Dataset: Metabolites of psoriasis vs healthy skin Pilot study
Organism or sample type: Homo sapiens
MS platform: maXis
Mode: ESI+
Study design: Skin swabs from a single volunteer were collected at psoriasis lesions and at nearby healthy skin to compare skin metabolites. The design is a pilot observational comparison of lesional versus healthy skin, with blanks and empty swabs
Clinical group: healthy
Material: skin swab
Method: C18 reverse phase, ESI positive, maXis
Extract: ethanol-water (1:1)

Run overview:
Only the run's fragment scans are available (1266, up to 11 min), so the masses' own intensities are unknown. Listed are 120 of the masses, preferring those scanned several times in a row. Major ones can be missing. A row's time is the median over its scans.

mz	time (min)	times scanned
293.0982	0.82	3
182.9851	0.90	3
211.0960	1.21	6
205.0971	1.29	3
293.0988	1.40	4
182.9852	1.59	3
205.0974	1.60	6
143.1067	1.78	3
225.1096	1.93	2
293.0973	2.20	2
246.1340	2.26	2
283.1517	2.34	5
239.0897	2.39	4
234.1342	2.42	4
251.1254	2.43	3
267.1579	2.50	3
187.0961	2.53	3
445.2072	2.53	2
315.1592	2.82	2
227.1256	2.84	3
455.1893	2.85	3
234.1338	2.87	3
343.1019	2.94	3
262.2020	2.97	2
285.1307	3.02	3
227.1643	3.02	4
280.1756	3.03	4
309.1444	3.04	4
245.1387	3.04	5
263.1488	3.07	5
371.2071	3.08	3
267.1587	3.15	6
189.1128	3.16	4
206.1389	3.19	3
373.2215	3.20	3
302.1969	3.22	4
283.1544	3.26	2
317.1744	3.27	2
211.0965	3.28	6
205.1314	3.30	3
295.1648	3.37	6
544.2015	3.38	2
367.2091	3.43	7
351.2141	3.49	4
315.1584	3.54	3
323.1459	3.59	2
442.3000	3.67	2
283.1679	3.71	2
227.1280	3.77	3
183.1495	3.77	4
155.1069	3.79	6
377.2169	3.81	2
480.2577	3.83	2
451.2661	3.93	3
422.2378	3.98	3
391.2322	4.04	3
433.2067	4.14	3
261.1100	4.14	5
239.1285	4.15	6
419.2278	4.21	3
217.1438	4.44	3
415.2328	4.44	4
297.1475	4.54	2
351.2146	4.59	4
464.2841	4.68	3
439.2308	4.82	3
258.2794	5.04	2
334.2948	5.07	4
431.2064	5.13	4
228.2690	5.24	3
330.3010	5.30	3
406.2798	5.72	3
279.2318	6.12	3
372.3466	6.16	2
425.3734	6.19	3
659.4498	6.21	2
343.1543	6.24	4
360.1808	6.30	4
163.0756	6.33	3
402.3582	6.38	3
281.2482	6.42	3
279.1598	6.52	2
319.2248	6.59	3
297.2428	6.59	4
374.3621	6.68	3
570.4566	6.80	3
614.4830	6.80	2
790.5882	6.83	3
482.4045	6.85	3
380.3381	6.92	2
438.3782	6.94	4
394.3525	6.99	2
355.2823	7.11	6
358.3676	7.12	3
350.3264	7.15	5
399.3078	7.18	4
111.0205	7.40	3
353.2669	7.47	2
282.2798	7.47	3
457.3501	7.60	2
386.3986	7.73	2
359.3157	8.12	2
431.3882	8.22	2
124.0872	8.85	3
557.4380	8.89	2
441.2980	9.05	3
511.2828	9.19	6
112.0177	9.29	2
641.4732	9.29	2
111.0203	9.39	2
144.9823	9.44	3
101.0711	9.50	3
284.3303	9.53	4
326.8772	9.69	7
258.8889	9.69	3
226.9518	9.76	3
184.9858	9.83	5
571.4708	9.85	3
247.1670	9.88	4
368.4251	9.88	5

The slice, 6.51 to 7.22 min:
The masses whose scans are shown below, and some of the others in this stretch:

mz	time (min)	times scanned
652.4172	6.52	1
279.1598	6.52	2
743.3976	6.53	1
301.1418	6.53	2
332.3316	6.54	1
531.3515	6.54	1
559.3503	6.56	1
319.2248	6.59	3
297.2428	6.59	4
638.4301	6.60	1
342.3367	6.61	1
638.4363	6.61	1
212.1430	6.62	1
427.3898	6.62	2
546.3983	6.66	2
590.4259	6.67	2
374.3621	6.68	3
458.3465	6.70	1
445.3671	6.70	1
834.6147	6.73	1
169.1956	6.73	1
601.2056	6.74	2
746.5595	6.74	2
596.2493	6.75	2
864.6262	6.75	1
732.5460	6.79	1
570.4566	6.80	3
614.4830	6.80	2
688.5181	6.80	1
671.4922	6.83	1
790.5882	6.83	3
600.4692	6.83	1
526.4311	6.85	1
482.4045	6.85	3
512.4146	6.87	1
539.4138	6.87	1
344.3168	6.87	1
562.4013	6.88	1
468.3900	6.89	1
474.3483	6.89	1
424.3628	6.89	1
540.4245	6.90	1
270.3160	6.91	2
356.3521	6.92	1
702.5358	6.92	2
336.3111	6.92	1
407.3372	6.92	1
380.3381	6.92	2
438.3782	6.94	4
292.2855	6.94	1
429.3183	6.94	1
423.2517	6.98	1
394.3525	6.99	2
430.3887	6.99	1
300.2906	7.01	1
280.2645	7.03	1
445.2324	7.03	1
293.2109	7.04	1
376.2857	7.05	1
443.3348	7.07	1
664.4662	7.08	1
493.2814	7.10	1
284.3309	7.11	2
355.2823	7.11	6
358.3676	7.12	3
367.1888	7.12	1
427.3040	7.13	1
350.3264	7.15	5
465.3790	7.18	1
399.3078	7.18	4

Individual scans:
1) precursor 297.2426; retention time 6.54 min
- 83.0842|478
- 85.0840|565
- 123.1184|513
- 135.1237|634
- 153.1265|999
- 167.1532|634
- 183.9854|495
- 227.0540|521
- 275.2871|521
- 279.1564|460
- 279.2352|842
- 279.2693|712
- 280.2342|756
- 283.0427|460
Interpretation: Ion formula C18H33O3+; adduct and structure open. Some main peaks are unassigned, so the spectrum may be mixed.

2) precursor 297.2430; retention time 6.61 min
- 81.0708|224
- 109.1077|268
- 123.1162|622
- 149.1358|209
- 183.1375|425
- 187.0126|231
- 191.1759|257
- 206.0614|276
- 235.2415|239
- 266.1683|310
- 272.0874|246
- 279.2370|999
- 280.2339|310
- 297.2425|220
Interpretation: Ion formula C18H33O3+; adduct and structure open. Some main peaks are unassigned, so the spectrum may be mixed.

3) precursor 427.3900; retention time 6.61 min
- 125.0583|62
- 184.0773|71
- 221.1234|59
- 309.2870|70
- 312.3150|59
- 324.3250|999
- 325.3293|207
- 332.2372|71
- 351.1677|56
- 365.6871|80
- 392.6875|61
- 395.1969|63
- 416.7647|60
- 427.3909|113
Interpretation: Ion C25H51N2O3+, likely [M+H]+ of C25H50N2O3; structure open.
Peaks:
- m/z 324.3250 C21H42NO+ (loss of C4H9NO2)
- m/z 427.3909 precursor
Structure candidates for C25H50N2O3 [M+H]+, most likely first:
- carboxymethyl-dimethyl-[3-(octadecanoylamino)propyl]azanium, CCCCCCCCCCCCCCCCCC(=O)NCCC[N+](C)(C)CC(=O)[O-] (29%)
- CC(C)CCCCCCCCCCCCCCC(=O)NCCC[N+](C)(C)CC(=O)[O-] (6%)
- not listed (65%)

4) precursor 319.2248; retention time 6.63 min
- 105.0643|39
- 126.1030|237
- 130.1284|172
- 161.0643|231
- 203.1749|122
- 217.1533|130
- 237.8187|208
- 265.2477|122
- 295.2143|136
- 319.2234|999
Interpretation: Ion formula C18H32NaO3+; adduct and structure open. This ion alone may not settle the call.

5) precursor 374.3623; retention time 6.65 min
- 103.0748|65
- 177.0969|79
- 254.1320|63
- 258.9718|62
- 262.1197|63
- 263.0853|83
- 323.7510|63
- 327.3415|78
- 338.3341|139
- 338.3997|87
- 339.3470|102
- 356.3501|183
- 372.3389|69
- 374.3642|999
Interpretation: Best ion formula, uncertain: C22H48NO3+. This scan alone may not settle the call.

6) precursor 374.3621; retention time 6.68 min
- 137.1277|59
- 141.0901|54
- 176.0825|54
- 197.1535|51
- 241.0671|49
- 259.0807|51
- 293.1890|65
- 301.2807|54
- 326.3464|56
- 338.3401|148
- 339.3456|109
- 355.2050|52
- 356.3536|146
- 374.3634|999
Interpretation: Best ion formula, uncertain: C22H48NO3+. This scan alone may not settle the call.

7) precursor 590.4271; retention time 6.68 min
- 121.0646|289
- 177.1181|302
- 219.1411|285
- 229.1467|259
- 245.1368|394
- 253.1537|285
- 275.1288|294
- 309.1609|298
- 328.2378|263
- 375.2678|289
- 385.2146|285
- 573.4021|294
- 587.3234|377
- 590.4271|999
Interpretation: Best ion formula, uncertain: C31H60NO9+. This scan alone may not settle the call.

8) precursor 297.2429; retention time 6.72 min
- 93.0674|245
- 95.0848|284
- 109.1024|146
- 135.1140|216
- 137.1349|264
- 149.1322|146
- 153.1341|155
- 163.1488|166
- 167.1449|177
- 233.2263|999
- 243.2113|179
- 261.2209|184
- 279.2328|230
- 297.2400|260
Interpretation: Ion formula C18H33O3+; adduct and structure open.

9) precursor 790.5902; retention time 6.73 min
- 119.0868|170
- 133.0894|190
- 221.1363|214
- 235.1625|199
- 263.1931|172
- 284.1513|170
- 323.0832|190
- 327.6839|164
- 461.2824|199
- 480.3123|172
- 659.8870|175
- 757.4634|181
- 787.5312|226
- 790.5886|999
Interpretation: Best ion formula, uncertain: C39H84NO14+. This spectrum alone may not be enough to confirm it.

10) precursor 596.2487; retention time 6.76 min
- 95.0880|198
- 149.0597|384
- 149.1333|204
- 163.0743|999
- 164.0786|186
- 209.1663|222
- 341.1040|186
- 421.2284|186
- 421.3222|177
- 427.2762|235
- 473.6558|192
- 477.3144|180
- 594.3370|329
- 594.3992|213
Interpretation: No confident match or formula.

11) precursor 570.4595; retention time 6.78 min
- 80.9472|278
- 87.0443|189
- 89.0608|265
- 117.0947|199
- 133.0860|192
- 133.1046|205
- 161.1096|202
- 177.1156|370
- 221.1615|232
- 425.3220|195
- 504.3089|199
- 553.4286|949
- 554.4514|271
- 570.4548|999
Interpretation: Small ions: 133.0860 C6H13O3+, 87.0443 C4H7O2+. Possible markers: 133.0860 (polyethylene glycol unit).

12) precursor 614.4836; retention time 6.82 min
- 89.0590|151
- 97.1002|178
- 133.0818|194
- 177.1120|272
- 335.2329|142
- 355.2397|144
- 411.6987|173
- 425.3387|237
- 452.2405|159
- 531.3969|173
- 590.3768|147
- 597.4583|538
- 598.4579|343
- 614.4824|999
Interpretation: Best ion formula, uncertain: C31H68NO10+.

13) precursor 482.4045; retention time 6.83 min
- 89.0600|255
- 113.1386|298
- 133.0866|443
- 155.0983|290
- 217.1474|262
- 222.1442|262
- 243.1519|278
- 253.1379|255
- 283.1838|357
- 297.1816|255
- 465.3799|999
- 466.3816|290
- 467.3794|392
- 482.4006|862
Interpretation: Small ions: 133.0866 C6H13O3+, 89.0600 C4H9O2+. Possible markers: 133.0866 (polyethylene glycol unit), 89.0600 (polyethylene glycol unit).

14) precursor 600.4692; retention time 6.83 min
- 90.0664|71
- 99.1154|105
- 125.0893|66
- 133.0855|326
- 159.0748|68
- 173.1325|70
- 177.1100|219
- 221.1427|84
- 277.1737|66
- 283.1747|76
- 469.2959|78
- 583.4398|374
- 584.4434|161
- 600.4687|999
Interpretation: Tentatively Polidocanol, CCCCCCCCCCCCOCCOCCOCCOCCOCCOCCOCCOCCOCCO or a related isomer (C30H62O10, [M+NH4]+).

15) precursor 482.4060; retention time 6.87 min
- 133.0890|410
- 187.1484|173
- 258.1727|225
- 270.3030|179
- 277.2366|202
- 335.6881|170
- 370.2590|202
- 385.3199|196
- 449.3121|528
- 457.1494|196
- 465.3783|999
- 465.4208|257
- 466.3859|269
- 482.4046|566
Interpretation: Best ion formula, uncertain: C25H56NO7+. This scan alone may not settle the call. Some main peaks are unassigned, so the spectrum may be mixed.

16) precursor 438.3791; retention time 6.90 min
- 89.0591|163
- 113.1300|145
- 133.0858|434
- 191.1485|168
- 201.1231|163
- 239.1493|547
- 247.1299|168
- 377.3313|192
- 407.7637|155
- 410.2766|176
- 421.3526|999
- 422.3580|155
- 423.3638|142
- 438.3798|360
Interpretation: Best ion formula, uncertain: C23H52NO6+.

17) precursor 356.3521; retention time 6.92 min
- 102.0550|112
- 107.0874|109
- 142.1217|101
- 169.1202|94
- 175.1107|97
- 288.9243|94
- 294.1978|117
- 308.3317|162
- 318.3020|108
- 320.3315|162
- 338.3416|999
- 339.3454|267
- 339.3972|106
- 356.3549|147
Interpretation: Ion C22H46NO2+, likely [M+H]+ of C22H45NO2; structure open.
Peaks:
- m/z 102.0550 C4H8NO2+
- m/z 142.1217 C8H16NO+
- m/z 308.3317 C21H42N+ (loss of CH4O2)
- m/z 320.3315 C22H42N+ (loss of 2 H2O)
- m/z 338.3416 C22H44NO+ (loss of H2O)
- m/z 356.3549 precursor

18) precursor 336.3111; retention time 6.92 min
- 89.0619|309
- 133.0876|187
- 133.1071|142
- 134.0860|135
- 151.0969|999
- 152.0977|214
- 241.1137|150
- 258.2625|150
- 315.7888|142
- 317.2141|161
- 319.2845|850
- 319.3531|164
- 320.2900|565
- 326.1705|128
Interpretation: Tentatively Triethylene Glycol Monododecyl Ether, CCCCCCCCCCCCOCCOCCOCCO or a related isomer (C18H38O4, [M+NH4]+).

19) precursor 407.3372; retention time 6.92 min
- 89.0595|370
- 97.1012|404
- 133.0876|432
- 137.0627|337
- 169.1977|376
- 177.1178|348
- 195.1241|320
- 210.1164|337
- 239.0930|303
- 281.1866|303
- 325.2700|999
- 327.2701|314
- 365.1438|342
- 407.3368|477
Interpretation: Ion formula C22H47O6+; adduct and structure open. This scan alone may not settle the call. Some main peaks are unassigned, so the spectrum may be mixed.

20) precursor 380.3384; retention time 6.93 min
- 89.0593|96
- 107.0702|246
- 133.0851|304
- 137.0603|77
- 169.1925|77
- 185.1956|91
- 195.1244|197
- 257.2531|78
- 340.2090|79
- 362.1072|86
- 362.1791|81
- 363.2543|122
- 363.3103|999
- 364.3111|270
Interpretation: Likely 3,6,9,12-Tetraoxatetracosan-1-ol, CCCCCCCCCCCCOCCOCCOCCOCCO or a close isomer (C20H42O5, [M+NH4]+).
Peaks:
- m/z 107.0702 C4H11O3+
- m/z 363.3103 C20H43O5+ (loss of NH3)

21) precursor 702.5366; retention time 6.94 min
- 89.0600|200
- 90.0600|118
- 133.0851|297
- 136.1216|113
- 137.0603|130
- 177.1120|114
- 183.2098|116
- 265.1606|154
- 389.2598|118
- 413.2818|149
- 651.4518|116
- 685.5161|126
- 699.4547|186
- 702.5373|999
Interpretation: Best ion formula, uncertain: C35H76NO12+. This spectrum alone may not be enough to confirm it.

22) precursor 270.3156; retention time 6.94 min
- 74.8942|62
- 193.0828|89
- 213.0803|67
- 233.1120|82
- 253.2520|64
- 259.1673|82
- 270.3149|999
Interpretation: Best ion formula, uncertain: C18H40N+.

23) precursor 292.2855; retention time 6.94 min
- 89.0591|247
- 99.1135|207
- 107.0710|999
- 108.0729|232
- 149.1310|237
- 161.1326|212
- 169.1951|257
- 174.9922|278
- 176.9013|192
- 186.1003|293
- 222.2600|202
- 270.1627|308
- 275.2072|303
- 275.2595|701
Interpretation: Mass differences fit NH3 to 275.2595. Small ions: 89.0591 C4H9O2+. Possible markers: 89.0591 (polyethylene glycol unit).

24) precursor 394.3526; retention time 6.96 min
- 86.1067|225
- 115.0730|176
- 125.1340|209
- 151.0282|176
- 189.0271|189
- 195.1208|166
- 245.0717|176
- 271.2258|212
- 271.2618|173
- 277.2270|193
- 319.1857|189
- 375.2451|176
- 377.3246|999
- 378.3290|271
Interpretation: Best ion formula, uncertain: C21H48NO5+. This scan alone may not settle the call. Some main peaks are unassigned, so the spectrum may be mixed.

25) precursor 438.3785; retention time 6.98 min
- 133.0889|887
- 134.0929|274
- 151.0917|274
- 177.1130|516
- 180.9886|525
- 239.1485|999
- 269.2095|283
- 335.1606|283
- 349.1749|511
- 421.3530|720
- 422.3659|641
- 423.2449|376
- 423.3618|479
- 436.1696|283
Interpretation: Best ion formula, uncertain: C23H52NO6+. This scan alone may not settle the call. Some main peaks are unassigned, so the spectrum may be mixed.

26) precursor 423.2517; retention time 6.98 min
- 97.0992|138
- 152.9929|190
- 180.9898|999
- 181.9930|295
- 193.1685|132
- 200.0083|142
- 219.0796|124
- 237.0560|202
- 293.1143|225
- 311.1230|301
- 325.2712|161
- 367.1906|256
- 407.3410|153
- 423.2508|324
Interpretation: Ion formula C20H40O7P+; adduct and structure open. This scan alone may not settle the call.

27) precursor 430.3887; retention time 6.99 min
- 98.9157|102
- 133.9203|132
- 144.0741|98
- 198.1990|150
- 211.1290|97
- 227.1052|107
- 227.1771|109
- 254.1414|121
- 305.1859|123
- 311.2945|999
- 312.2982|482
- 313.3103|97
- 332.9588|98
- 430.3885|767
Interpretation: Best ion formula, uncertain: C25H52NO4+. This scan alone may not settle the call.

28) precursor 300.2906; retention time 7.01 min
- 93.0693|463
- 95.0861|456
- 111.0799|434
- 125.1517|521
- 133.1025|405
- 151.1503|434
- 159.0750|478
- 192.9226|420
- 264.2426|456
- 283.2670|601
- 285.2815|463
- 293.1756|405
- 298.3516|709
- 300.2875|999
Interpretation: Small ions: 95.0861 C7H11+, 93.0693 C7H9+.

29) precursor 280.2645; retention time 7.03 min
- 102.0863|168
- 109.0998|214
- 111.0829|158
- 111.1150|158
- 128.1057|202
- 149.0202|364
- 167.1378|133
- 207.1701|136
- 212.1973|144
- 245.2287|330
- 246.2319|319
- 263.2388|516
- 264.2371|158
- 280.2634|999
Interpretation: Best ion formula, uncertain: C18H34NO+. This scan alone may not settle the call.

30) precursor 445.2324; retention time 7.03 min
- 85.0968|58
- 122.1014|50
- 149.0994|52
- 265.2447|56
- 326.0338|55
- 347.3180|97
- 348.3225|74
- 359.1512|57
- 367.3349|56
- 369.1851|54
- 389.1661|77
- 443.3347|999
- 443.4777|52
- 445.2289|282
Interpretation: Best ion formula, uncertain: C20H39NaO7P+. This scan alone may not settle the call. Some main peaks are unassigned, so the spectrum may be mixed.

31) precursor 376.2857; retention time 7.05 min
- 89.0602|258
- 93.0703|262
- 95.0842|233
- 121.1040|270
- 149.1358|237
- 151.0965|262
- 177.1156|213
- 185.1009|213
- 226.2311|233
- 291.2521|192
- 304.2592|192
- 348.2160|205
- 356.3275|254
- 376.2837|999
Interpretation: Best ion formula, uncertain: C23H38NO3+.

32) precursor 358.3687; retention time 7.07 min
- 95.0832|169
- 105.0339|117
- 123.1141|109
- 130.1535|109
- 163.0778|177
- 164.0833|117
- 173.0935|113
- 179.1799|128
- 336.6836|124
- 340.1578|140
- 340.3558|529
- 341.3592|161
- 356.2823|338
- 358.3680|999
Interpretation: Ion formula C22H48NO2+; adduct and structure open.

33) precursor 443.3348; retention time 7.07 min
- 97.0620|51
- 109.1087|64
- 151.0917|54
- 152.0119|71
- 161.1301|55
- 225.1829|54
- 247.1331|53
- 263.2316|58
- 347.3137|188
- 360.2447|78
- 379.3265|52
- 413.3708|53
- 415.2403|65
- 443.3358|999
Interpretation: Best ion formula, uncertain: C23H48NaO6+. This ion alone may not settle the call.

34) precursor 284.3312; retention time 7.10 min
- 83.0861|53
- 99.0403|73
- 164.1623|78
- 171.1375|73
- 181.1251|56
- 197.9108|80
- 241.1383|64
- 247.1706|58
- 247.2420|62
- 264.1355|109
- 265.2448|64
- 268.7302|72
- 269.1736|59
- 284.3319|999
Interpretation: Best ion formula, uncertain: C19H42N+. This scan alone may not settle the call.

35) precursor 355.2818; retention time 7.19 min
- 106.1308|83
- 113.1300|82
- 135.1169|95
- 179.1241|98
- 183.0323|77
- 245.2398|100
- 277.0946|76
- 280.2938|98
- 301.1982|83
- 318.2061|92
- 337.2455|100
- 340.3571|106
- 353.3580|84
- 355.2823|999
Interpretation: Best ion formula, uncertain: C19H40NaO4+. This ion alone may not settle the call.

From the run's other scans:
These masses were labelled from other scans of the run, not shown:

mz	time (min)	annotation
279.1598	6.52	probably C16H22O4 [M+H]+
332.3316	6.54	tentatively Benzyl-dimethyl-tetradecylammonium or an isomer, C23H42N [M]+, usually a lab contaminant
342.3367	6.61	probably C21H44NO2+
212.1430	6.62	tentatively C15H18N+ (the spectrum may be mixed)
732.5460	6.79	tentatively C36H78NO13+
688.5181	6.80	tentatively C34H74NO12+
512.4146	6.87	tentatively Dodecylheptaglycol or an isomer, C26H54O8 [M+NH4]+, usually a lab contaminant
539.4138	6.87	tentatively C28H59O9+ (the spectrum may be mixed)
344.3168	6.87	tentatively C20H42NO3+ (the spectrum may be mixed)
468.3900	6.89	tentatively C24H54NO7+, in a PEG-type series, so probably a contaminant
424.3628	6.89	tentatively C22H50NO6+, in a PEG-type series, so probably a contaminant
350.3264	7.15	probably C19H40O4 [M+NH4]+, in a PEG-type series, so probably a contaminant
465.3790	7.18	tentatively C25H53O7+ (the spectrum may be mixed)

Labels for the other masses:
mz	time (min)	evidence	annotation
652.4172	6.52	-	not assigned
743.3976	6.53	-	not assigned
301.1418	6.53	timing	probably [M+Na]+ of the molecule that gives 279.1598 (C16H22O4)
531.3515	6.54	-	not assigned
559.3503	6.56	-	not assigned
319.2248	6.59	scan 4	probably C18H32NaO3+
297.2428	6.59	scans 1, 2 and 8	probably C18H33O3+ (the spectrum may be mixed)
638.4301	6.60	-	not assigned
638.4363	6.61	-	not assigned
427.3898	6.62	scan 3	probably C25H50N2O3 [M+H]+
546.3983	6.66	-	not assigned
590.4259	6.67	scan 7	tentatively C31H60NO9+
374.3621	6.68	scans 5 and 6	tentatively C22H48NO3+
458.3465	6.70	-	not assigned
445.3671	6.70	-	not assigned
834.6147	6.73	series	likely an ethoxylated polymer, one of a series with steps of C2H4O
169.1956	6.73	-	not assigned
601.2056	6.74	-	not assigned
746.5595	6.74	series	likely an ethoxylated polymer, one of a series with steps of C2H4O
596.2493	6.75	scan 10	not assigned
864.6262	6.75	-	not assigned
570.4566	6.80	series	likely an ethoxylated polymer, one of a series with steps of C2H4O
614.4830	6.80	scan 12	tentatively C31H68NO10+, in a PEG-type series, so probably a contaminant
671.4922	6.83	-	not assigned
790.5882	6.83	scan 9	tentatively C39H84NO14+, in a PEG-type series, so probably a contaminant
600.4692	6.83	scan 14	tentatively Polidocanol or an isomer, C30H62O10 [M+NH4]+, usually a lab contaminant
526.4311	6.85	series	likely an ethoxylated polymer, one of a series with steps of C2H4O
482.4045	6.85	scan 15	tentatively C25H56NO7+ (the spectrum may be mixed), in a PEG-type series, so probably a contaminant
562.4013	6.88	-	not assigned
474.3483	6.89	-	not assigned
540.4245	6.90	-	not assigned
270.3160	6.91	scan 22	tentatively C18H40N+
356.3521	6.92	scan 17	probably C22H45NO2 [M+H]+
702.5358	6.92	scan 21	tentatively C35H76NO12+, in a PEG-type series, so probably a contaminant
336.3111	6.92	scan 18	tentatively Triethylene Glycol Monododecyl Ether or an isomer, C18H38O4 [M+NH4]+, usually a lab contaminant
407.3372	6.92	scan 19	probably C22H47O6+ (the spectrum may be mixed)
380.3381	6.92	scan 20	likely 3,6,9,12-Tetraoxatetracosan-1-ol or an isomer, C20H42O5 [M+NH4]+, usually a lab contaminant
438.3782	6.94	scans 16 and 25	tentatively C23H52NO6+, in a PEG-type series, so probably a contaminant
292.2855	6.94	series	likely an ethoxylated polymer, one of a series with steps of C2H4O
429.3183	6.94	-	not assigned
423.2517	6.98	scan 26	probably C20H40O7P+
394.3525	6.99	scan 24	tentatively C21H48NO5+ (the spectrum may be mixed), in a PEG-type series, so probably a contaminant
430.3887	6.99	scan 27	tentatively C25H52NO4+
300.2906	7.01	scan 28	not assigned
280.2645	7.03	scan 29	tentatively C18H34NO+
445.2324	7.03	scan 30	tentatively C20H39NaO7P+ (the spectrum may be mixed)
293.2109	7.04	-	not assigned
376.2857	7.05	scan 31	tentatively C23H38NO3+
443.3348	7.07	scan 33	tentatively C23H48NaO6+
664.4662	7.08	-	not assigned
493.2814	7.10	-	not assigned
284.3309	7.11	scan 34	tentatively C19H42N+
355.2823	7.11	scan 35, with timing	probably [M+Na]+ of the molecule that gives 350.3264 (C19H40O4), in a PEG-type series, so probably a contaminant
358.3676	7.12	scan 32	probably C22H48NO2+
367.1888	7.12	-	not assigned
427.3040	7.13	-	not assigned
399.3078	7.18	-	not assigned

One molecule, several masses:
- At 6.52 min, 2 masses probably come from one molecule, C16H22O4: 279.1598 [M+H]+ and 301.1418 [M+Na]+.
- At 7.15 min, 2 masses probably come from one molecule, C19H40O4, in a PEG-type series, so probably a contaminant: 350.3264 [M+NH4]+ and 355.2823 [M+Na]+.